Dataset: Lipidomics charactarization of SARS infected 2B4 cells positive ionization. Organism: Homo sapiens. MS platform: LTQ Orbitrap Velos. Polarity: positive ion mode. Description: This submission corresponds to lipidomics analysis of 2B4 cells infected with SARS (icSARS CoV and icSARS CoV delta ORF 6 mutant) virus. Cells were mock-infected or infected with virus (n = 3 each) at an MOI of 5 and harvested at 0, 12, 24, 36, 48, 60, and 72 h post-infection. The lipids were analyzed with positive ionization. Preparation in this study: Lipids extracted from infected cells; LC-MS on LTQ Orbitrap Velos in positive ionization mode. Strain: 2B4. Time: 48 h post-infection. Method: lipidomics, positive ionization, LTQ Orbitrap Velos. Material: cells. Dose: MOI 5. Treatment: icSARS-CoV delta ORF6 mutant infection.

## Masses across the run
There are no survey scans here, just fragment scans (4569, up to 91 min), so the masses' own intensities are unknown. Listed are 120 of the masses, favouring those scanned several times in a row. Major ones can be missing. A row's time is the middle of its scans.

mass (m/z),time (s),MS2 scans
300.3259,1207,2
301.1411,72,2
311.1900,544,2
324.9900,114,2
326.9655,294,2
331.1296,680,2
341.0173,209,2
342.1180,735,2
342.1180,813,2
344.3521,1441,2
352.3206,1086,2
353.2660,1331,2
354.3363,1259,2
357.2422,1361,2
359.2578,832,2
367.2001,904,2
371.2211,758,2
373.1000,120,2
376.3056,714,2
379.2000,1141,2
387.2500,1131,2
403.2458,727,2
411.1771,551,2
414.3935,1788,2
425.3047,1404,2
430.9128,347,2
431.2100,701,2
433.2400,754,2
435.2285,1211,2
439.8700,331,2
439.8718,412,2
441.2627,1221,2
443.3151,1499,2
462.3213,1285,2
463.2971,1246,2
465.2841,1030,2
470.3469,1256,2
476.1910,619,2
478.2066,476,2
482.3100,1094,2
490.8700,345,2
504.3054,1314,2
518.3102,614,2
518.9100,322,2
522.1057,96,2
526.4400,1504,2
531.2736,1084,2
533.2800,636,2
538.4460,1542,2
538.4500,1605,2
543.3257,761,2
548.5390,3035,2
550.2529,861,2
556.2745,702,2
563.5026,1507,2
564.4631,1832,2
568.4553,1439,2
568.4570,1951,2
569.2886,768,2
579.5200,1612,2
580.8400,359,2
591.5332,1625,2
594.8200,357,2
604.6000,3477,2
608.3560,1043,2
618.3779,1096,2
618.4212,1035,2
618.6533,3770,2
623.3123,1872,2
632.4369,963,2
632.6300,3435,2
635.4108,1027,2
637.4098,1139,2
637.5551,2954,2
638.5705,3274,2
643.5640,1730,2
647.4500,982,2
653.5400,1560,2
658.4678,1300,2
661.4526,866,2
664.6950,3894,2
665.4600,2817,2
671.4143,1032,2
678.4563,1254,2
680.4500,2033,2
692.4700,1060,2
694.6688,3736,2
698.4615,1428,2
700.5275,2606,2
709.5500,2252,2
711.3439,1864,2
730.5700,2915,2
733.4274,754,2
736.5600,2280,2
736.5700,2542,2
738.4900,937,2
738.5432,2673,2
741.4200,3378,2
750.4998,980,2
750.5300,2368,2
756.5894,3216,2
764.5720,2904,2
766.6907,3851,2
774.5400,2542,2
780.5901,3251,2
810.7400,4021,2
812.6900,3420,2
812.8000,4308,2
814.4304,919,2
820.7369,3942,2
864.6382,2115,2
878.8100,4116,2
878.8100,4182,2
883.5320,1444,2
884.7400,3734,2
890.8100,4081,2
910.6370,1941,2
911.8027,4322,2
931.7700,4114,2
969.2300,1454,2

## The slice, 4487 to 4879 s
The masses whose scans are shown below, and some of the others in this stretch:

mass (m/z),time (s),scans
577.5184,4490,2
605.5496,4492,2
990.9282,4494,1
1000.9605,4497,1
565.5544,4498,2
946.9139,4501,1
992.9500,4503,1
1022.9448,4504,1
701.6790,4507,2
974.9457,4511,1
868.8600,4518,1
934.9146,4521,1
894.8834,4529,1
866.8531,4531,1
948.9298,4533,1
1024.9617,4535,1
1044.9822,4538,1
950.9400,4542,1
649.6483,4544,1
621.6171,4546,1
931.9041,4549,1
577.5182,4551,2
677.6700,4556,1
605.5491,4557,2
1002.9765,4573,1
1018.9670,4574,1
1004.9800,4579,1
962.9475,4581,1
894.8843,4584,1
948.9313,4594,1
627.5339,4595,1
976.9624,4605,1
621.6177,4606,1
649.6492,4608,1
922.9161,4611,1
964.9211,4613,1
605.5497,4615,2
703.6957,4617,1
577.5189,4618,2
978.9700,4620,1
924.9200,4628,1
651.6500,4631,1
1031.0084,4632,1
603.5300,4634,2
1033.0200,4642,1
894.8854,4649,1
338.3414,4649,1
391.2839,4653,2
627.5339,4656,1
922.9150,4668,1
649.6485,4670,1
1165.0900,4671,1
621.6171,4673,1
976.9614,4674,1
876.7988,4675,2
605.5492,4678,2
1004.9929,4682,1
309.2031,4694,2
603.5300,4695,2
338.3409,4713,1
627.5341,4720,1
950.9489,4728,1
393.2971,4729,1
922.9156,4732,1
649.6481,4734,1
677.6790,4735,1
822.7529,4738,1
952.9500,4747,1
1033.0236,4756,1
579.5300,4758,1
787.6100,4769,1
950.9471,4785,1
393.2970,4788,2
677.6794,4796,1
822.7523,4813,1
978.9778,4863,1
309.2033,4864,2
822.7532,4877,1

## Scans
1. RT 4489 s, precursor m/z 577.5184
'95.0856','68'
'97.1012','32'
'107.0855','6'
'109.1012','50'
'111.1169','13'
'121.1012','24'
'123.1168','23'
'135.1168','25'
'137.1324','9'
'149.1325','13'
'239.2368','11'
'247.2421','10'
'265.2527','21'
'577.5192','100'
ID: Composition C37H69O4+; not identified further. Class: Glycerolipids.
Annotated peaks:
- 95.0856 C7H11+
- 97.1012 C7H13+
- 107.0855 C8H11+
- 109.1012 C8H13+
- 111.1169 C8H15+
- 121.1012 C9H13+
- 123.1168 C9H15+
- 135.1168 C10H15+
- 137.1324 C10H17+
- 149.1325 C11H17+
- 239.2368 C16H31O+
- 247.2421 C18H31+
- 265.2527 C18H33O+
- 577.5192 precursor

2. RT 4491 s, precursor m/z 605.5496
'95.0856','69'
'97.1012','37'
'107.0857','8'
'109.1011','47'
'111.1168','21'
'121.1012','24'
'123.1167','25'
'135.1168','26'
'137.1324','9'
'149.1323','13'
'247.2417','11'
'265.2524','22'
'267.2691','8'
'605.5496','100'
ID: Likely formula C39H74O5 ([M+H-H2O]+, ion C39H73O4+). Class: Glycerolipids.
Annotated peaks:
- 95.0856 C7H11+
- 97.1012 C7H13+
- 107.0857 C8H11+
- 109.1011 C8H13+
- 111.1168 C8H15+
- 121.1012 C9H13+
- 123.1167 C9H15+
- 135.1168 C10H15+
- 137.1324 C10H17+
- 149.1323 C11H17+
- 247.2417 C18H31+
- 265.2524 C18H33O+
- 267.2691 C18H35O+
- 605.5496 precursor

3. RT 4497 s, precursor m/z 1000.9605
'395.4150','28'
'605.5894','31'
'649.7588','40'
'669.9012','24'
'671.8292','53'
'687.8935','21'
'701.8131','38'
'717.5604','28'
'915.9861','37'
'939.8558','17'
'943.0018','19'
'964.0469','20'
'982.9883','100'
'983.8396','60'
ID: Tentative composition C65H126NO5+.

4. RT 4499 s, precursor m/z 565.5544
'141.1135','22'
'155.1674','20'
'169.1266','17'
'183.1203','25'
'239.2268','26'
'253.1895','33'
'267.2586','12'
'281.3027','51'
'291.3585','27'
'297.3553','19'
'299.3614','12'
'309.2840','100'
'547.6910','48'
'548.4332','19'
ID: Small ions: 141.1135 C6H13N4+.

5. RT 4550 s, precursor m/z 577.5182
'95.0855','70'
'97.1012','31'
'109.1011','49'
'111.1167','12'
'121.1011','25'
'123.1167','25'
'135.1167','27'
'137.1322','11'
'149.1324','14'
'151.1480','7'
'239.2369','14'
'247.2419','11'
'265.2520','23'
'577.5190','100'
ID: Composition C37H69O4+; not identified further. Class: Glycerolipids.
Annotated peaks:
- 95.0855 C7H11+
- 97.1012 C7H13+
- 109.1011 C8H13+
- 111.1167 C8H15+
- 121.1011 C9H13+
- 123.1167 C9H15+
- 135.1167 C10H15+
- 137.1322 C10H17+
- 149.1324 C11H17+
- 151.1480 C11H19+
- 239.2369 C16H31O+
- 247.2419 C18H31+
- 265.2520 C18H33O+
- 577.5190 precursor

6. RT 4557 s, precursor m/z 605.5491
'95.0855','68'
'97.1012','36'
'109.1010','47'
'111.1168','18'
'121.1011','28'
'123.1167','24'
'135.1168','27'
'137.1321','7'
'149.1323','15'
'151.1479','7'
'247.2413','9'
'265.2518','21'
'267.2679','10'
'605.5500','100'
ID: Likely formula C39H74O5 ([M+H-H2O]+, ion C39H73O4+). Class: Glycerolipids.
Annotated peaks:
- 95.0855 C7H11+
- 97.1012 C7H13+
- 109.1010 C8H13+
- 111.1168 C8H15+
- 121.1011 C9H13+
- 123.1167 C9H15+
- 135.1168 C10H15+
- 137.1321 C10H17+
- 149.1323 C11H17+
- 151.1479 C11H19+
- 247.2413 C18H31+
- 265.2518 C18H33O+
- 267.2679 C18H35O+
- 605.5500 precursor

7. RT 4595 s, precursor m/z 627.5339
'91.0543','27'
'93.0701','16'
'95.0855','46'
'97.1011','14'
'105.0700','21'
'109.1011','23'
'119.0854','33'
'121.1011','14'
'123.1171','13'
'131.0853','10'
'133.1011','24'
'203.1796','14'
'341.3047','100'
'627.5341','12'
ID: Likely formula C41H72O5 ([M+H-H2O]+, ion C41H71O4+). Class: Glycerolipids.
Annotated peaks:
- 91.0543 C7H7+
- 93.0701 C7H9+
- 95.0855 C7H11+
- 97.1011 C7H13+
- 105.0700 C8H9+
- 109.1011 C8H13+
- 119.0854 C9H11+
- 121.1011 C9H13+
- 123.1171 C9H15+
- 131.0853 C10H11+
- 133.1011 C10H13+
- 203.1796 C15H23+
- 341.3047 C21H41O3+
- 627.5341 precursor

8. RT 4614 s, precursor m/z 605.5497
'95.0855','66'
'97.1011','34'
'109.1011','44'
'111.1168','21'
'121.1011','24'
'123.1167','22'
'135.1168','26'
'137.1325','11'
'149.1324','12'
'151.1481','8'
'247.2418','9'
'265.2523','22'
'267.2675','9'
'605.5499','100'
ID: Likely formula C39H74O5 ([M+H-H2O]+, ion C39H73O4+). Class: Glycerolipids.
Annotated peaks:
- 95.0855 C7H11+
- 97.1011 C7H13+
- 109.1011 C8H13+
- 111.1168 C8H15+
- 121.1011 C9H13+
- 123.1167 C9H15+
- 135.1168 C10H15+
- 137.1325 C10H17+
- 149.1324 C11H17+
- 151.1481 C11H19+
- 247.2418 C18H31+
- 265.2523 C18H33O+
- 267.2675 C18H35O+
- 605.5499 precursor

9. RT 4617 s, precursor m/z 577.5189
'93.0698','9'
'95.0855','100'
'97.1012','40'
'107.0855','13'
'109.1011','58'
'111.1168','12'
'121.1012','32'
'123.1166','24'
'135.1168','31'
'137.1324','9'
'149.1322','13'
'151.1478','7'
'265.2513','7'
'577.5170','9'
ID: Composition C37H69O4+; not identified further. Class: Glycerolipids.
Annotated peaks:
- 93.0698 C7H9+
- 95.0855 C7H11+
- 97.1012 C7H13+
- 107.0855 C8H11+
- 109.1011 C8H13+
- 111.1168 C8H15+
- 121.1012 C9H13+
- 123.1166 C9H15+
- 135.1168 C10H15+
- 137.1324 C10H17+
- 149.1322 C11H17+
- 151.1478 C11H19+
- 265.2513 C18H33O+
- 577.5170 precursor

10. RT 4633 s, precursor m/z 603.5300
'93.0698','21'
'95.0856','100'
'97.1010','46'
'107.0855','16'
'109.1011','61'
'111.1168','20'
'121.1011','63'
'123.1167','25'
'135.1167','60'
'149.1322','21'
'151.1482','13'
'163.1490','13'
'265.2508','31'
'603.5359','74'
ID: Likely formula C39H72O5 ([M+H-H2O]+, ion C39H71O4+). Class: Glycerolipids.
Annotated peaks:
- 93.0698 C7H9+
- 95.0856 C7H11+
- 97.1010 C7H13+
- 107.0855 C8H11+
- 109.1011 C8H13+
- 111.1168 C8H15+
- 121.1011 C9H13+
- 123.1167 C9H15+
- 135.1167 C10H15+
- 149.1322 C11H17+
- 151.1482 C11H19+
- 163.1490 C12H19+
- 603.5359 precursor

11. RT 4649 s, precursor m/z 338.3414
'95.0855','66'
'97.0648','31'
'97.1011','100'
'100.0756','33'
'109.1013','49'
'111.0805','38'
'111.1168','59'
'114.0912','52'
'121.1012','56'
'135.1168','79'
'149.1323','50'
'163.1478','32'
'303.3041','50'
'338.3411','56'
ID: Likely formula C22H43NO ([M+H]+, ion C22H44NO+). Class: Fatty Acyls.
Annotated peaks:
- 95.0855 C7H11+
- 97.0648 C6H9O+
- 97.1011 C7H13+
- 100.0756 C5H10NO+
- 109.1013 C8H13+
- 111.0805 C7H11O+
- 111.1168 C8H15+
- 114.0912 C6H12NO+
- 121.1012 C9H13+
- 135.1168 C10H15+
- 149.1323 C11H17+
- 163.1478 C12H19+
- 303.3041 C22H39+ loss of H2O + NH3
- 338.3411 precursor

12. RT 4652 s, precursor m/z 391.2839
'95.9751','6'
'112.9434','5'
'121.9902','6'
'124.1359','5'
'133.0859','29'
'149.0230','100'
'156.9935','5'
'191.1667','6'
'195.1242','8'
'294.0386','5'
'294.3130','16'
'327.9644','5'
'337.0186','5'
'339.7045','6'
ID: Composition C24H39O4+; not identified further. Class: Benzene and substituted derivatives.
Structure candidates for C24H38O4 [M+H]+, most likely first:
- Diisooctyl phthalate, CC(C)CCCCCOC(=O)c1ccccc1C(=O)OCCCCCC(C)C: 0.06
- Dioctyl Phthalate, CCCCCCCCOC(=O)c1ccccc1C(=O)OCCCCCCCC: 0.05
- Di-n-2-propylpentylphthalate, CCCC(CCC)COC(=O)c1ccccc1C(=O)OCC(CCC)CCC: 0.05
- other: 0.84
Annotated peaks:
- 149.0230 C8H5O3+

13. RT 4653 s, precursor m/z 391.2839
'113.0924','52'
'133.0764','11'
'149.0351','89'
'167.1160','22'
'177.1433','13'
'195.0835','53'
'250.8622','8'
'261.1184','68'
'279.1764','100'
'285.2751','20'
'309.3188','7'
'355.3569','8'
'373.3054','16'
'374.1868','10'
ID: Composition C24H39O4+; not identified further. This scan alone may not settle the call. Much of the strong signal is not assigned to this ion.

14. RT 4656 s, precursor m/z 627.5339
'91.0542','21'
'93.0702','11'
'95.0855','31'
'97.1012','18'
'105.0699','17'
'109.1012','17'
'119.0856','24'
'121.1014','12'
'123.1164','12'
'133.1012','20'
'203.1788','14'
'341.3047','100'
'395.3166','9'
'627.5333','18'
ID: Likely formula C41H72O5 ([M+H-H2O]+, ion C41H71O4+). Class: Glycerolipids.
Annotated peaks:
- 91.0542 C7H7+
- 93.0702 C7H9+
- 95.0855 C7H11+
- 97.1012 C7H13+
- 105.0699 C8H9+
- 109.1012 C8H13+
- 119.0856 C9H11+
- 121.1014 C9H13+
- 123.1164 C9H15+
- 133.1012 C10H13+
- 203.1788 C15H23+
- 341.3047 C21H41O3+
- 395.3166 C24H43O4+
- 627.5333 precursor

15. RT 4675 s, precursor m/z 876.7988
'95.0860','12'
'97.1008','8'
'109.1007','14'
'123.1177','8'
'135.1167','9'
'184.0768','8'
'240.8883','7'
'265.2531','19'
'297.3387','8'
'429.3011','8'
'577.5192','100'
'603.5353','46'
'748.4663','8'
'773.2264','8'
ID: triacylglycerol; TG 52:2; C55H102O6; [M+NH4]+.
Annotated peaks:
- 95.0860 C7H11+
- 97.1008 C7H13+
- 109.1007 C8H13+
- 123.1177 C9H15+
- 135.1167 C10H15+
- 265.2531 C18H33O+
- 429.3011 C27H41O4+
- 577.5192 C37H69O4+
- 603.5353 C39H71O4+

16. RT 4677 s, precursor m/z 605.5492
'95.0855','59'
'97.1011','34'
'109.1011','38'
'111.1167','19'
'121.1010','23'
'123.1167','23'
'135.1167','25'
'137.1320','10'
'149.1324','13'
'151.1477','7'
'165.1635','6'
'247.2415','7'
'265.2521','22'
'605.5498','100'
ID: Likely formula C39H74O5 ([M+H-H2O]+, ion C39H73O4+). Class: Glycerolipids.
Annotated peaks:
- 95.0855 C7H11+
- 97.1011 C7H13+
- 109.1011 C8H13+
- 111.1167 C8H15+
- 121.1010 C9H13+
- 123.1167 C9H15+
- 135.1167 C10H15+
- 137.1320 C10H17+
- 149.1324 C11H17+
- 151.1477 C11H19+
- 165.1635 C12H21+
- 247.2415 C18H31+
- 265.2521 C18H33O+
- 605.5498 precursor

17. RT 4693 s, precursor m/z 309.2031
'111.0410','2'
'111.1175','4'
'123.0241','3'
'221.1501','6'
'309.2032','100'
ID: C16H30O4, seen as [M+Na]+; assigned to 2,2,4-Trimethyl-1,3-pentadienol diisobutyrate, CC(C)C(=O)OCC(C)(C)C(OC(=O)C(C)C)C(C)C. Class: Carboxylic acids and derivatives.
Structure candidates for C16H30O4 [M+Na]+, most likely first:
- 2,2,4-Trimethyl-1,3-pentadienol diisobutyrate, CC(C)C(=O)OCC(C)(C)C(OC(=O)C(C)C)C(C)C: 0.93
- other: 0.07
Annotated peaks:
- 111.0410 C4H8NaO2+ loss of C12H22O2
- 111.1175 C8H15+ loss of C8H15NaO4
- 221.1501 C12H22NaO2+ loss of C4H8O2
- 309.2032 precursor

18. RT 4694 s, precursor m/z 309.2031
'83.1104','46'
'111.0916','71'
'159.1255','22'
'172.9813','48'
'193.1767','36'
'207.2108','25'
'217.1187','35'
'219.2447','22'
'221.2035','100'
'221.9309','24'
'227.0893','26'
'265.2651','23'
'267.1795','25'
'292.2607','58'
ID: Composition C16H30NaO4+; not identified further. This scan alone may not settle the call. Much of the strong signal is not assigned to this ion.

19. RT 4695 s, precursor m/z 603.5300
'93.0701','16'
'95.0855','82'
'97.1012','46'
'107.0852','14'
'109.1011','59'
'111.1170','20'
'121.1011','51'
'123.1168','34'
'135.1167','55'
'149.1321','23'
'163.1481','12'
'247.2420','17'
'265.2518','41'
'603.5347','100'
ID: Likely formula C39H72O5 ([M+H-H2O]+, ion C39H71O4+). Class: Glycerolipids.
Annotated peaks:
- 93.0701 C7H9+
- 95.0855 C7H11+
- 97.1012 C7H13+
- 107.0852 C8H11+
- 109.1011 C8H13+
- 111.1170 C8H15+
- 121.1011 C9H13+
- 123.1168 C9H15+
- 135.1167 C10H15+
- 149.1321 C11H17+
- 163.1481 C12H19+
- 247.2420 C18H31+
- 265.2518 C18H33O+
- 603.5347 precursor

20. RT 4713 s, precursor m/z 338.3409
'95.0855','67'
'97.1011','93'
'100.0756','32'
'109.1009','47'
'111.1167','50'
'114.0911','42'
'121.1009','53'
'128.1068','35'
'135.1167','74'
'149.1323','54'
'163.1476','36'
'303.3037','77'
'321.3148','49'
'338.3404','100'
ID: Likely formula C22H43NO ([M+H]+, ion C22H44NO+). Class: Fatty Acyls.
Annotated peaks:
- 95.0855 C7H11+
- 97.1011 C7H13+
- 100.0756 C5H10NO+
- 109.1009 C8H13+
- 111.1167 C8H15+
- 114.0911 C6H12NO+
- 121.1009 C9H13+
- 128.1068 C7H14NO+
- 135.1167 C10H15+
- 149.1323 C11H17+
- 163.1476 C12H19+
- 303.3037 C22H39+ loss of H2O + NH3
- 321.3148 C22H41O+ loss of NH3
- 338.3404 precursor

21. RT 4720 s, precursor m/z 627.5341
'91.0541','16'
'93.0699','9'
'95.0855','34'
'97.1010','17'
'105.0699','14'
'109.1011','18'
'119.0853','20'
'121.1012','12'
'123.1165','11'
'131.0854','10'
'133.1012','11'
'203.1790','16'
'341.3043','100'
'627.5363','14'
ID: Likely formula C41H72O5 ([M+H-H2O]+, ion C41H71O4+). Class: Glycerolipids.
Annotated peaks:
- 91.0541 C7H7+
- 93.0699 C7H9+
- 95.0855 C7H11+
- 97.1010 C7H13+
- 105.0699 C8H9+
- 109.1011 C8H13+
- 119.0853 C9H11+
- 121.1012 C9H13+
- 123.1165 C9H15+
- 131.0854 C10H11+
- 133.1012 C10H13+
- 203.1790 C15H23+
- 341.3043 C21H41O3+
- 627.5363 precursor

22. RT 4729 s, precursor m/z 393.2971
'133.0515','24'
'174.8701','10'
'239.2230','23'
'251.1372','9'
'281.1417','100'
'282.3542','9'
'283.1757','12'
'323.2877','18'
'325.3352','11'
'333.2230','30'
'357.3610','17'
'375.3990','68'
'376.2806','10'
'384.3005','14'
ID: Tentative composition C22H42NaO4+. This scan alone may not settle the call. Much of the strong signal is not assigned to this ion.

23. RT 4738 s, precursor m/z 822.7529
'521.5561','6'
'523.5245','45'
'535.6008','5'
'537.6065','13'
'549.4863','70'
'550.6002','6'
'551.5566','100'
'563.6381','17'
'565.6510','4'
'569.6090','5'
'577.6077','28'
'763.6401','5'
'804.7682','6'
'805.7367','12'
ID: Tentative composition C51H100NO6+.

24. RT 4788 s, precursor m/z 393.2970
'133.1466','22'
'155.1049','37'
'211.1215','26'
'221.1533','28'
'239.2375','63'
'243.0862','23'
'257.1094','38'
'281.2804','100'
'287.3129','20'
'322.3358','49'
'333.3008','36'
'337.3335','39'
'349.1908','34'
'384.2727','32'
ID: Tentative composition C22H42NaO4+. This scan alone may not settle the call.

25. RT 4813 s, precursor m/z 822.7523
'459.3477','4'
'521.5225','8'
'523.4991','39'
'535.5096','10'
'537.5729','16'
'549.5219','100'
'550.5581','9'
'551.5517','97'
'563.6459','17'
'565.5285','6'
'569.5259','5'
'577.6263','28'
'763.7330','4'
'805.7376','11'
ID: Tentative composition C51H100NO6+.

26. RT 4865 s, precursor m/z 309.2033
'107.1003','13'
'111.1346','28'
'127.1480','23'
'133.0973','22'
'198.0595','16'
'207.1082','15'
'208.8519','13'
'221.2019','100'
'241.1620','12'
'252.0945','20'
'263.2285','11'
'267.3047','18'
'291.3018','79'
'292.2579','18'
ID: Tentative composition C16H30NaO4+. This scan alone may not settle the call. Much of the strong signal is not assigned to this ion.

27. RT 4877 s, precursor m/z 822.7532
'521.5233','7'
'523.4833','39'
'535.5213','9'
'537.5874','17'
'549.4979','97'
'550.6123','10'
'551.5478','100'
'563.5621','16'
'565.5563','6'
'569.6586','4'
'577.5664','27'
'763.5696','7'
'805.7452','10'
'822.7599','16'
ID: Tentative composition C51H100NO6+.

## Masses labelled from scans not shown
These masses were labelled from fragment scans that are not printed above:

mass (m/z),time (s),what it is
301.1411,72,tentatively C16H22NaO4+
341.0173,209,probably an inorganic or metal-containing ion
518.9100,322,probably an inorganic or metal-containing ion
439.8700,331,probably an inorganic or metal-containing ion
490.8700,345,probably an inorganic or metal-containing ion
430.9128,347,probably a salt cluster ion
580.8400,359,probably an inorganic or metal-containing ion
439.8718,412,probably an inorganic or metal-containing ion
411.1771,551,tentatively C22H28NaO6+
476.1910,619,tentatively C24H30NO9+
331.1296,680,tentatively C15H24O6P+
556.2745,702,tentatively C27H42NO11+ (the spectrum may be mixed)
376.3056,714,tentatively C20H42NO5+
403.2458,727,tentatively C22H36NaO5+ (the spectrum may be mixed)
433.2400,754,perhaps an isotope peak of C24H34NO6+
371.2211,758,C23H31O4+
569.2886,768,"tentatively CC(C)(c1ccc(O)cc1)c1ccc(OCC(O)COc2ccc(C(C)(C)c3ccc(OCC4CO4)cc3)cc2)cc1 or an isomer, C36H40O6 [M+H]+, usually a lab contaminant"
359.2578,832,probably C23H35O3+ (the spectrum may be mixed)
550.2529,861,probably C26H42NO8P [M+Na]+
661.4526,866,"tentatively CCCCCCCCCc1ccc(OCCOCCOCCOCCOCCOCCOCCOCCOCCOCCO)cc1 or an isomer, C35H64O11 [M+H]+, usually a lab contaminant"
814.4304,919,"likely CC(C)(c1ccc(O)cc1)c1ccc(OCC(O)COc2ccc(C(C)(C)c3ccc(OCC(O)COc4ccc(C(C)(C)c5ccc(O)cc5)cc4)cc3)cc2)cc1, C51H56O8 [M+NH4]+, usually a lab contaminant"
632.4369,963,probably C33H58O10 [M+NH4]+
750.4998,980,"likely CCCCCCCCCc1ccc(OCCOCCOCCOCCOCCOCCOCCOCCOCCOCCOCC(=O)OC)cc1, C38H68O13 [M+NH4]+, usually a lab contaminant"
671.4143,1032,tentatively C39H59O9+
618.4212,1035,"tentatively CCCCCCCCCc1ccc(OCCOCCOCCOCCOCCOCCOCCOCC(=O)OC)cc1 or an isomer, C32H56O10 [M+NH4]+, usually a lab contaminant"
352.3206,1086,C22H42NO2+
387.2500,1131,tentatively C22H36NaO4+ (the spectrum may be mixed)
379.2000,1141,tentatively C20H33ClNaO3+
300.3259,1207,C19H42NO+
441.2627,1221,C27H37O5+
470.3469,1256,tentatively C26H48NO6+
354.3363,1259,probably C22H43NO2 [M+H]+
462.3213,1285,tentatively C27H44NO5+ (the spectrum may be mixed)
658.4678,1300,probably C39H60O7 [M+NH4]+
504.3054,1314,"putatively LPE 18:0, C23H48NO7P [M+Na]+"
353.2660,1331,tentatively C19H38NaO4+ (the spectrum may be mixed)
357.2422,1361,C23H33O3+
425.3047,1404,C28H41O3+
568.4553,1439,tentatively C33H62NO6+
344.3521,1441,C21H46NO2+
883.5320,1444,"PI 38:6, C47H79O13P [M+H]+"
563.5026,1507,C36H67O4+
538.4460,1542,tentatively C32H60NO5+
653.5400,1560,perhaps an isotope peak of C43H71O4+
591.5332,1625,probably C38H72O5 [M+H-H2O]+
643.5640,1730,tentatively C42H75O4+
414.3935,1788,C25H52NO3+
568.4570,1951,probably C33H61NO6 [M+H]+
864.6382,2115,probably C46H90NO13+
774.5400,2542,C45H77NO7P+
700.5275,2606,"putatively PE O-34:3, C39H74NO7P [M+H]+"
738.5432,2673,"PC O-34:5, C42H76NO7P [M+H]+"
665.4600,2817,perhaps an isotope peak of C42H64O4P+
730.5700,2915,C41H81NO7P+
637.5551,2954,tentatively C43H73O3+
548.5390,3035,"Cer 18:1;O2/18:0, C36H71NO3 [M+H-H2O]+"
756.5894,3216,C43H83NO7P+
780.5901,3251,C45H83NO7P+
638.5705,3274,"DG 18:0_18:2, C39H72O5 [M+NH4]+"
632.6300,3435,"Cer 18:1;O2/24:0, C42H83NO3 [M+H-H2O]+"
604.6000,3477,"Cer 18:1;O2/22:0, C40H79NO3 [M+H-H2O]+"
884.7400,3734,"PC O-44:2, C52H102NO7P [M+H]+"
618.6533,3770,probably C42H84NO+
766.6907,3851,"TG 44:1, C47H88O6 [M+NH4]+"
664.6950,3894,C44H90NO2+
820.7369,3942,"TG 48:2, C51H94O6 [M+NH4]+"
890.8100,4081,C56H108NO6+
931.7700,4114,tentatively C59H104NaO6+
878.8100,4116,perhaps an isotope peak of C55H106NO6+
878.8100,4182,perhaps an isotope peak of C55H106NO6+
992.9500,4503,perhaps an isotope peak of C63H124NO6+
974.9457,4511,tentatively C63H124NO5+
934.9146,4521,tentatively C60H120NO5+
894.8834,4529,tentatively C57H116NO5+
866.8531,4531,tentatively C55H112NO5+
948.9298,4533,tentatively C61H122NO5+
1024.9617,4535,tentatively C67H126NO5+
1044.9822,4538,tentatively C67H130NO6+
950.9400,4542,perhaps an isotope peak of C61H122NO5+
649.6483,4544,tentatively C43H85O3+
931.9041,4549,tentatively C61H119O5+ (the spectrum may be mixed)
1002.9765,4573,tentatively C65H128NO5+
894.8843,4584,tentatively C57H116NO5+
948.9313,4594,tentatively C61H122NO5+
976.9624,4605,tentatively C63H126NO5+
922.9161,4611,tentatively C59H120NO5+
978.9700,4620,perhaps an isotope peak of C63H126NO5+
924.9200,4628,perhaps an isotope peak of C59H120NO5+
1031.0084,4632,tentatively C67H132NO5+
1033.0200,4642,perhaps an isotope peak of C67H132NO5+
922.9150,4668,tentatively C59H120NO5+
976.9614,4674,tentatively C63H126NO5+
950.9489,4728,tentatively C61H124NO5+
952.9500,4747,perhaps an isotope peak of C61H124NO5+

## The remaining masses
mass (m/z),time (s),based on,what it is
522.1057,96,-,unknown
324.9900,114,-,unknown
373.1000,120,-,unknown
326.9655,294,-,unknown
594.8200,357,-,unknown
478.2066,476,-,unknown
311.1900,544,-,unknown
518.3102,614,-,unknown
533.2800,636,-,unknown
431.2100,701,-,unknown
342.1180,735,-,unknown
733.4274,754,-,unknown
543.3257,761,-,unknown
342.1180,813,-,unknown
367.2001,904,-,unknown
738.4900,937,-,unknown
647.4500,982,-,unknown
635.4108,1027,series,"likely a PEG-type polymer or detergent, in a series 44.026 Da apart in neutral mass"
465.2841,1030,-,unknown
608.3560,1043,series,"likely a PEG-type polymer or detergent, in a series 44.026 Da apart in neutral mass"
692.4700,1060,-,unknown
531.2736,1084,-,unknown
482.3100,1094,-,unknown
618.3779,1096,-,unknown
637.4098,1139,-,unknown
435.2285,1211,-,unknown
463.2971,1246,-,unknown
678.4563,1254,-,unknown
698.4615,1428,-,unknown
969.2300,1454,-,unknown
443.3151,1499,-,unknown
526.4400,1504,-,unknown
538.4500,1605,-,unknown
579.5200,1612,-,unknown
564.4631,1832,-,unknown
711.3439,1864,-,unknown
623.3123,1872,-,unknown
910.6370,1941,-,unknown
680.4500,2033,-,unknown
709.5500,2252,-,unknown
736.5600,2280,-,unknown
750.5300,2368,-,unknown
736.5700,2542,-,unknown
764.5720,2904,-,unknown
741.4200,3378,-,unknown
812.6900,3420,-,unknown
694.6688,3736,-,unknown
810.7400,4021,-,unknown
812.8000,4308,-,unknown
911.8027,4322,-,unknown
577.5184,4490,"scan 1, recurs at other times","C37H69O4+ (perhaps background, or a peak's tail)"
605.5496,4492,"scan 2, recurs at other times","probably C39H74O5 [M+H-H2O]+ (perhaps background, or a peak's tail)"
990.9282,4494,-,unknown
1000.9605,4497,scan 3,tentatively C65H126NO5+
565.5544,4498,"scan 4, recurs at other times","unknown (perhaps background, or a peak's tail)"
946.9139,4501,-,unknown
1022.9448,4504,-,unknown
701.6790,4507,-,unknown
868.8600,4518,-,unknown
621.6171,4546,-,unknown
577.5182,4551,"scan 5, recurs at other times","C37H69O4+ (perhaps background, or a peak's tail)"
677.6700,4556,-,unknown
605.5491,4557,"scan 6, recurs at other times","probably C39H74O5 [M+H-H2O]+ (perhaps background, or a peak's tail)"
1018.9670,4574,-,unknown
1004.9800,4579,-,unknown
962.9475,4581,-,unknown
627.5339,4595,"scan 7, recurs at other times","probably C41H72O5 [M+H-H2O]+ (perhaps background, or a peak's tail)"
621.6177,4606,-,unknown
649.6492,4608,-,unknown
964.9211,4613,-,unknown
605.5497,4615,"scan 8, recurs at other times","probably C39H74O5 [M+H-H2O]+ (perhaps background, or a peak's tail)"
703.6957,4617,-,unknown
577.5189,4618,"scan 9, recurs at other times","C37H69O4+ (perhaps background, or a peak's tail)"
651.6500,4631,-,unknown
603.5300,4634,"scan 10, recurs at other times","probably C39H72O5 [M+H-H2O]+ (perhaps background, or a peak's tail)"
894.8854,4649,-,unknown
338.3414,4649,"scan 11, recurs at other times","probably C22H43NO [M+H]+ (perhaps background, or a peak's tail)"
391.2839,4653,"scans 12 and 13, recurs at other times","C24H39O4+ (perhaps background, or a peak's tail)"
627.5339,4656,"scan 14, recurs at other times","probably C41H72O5 [M+H-H2O]+ (perhaps background, or a peak's tail)"
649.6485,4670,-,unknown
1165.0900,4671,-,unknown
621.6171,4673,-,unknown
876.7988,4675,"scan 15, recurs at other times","TG 52:2, C55H102O6 [M+NH4]+ (perhaps background, or a peak's tail)"
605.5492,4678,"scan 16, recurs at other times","probably C39H74O5 [M+H-H2O]+ (perhaps background, or a peak's tail)"
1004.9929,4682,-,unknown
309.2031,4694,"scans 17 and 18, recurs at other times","2,2,4-Trimethyl-1,3-pentadienol diisobutyrate, C16H30O4 [M+Na]+, usually a lab contaminant (perhaps background, or a peak's tail)"
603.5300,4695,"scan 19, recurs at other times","probably C39H72O5 [M+H-H2O]+ (perhaps background, or a peak's tail)"
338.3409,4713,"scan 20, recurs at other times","probably C22H43NO [M+H]+ (perhaps background, or a peak's tail)"
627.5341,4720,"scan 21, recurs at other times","probably C41H72O5 [M+H-H2O]+ (perhaps background, or a peak's tail)"
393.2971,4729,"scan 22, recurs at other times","tentatively C22H42NaO4+ (the spectrum may be mixed) (perhaps background, or a peak's tail)"
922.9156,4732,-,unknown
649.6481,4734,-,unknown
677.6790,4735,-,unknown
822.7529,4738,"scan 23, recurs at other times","tentatively C51H100NO6+ (perhaps background, or a peak's tail)"
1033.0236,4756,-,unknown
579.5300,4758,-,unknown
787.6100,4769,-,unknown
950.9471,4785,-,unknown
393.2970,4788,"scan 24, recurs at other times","tentatively C22H42NaO4+ (perhaps background, or a peak's tail)"
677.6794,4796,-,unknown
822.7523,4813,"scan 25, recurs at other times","tentatively C51H100NO6+ (perhaps background, or a peak's tail)"
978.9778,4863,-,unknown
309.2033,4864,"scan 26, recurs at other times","tentatively C16H30NaO4+ (the spectrum may be mixed) (perhaps background, or a peak's tail)"
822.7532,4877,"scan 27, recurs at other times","tentatively C51H100NO6+ (perhaps background, or a peak's tail)"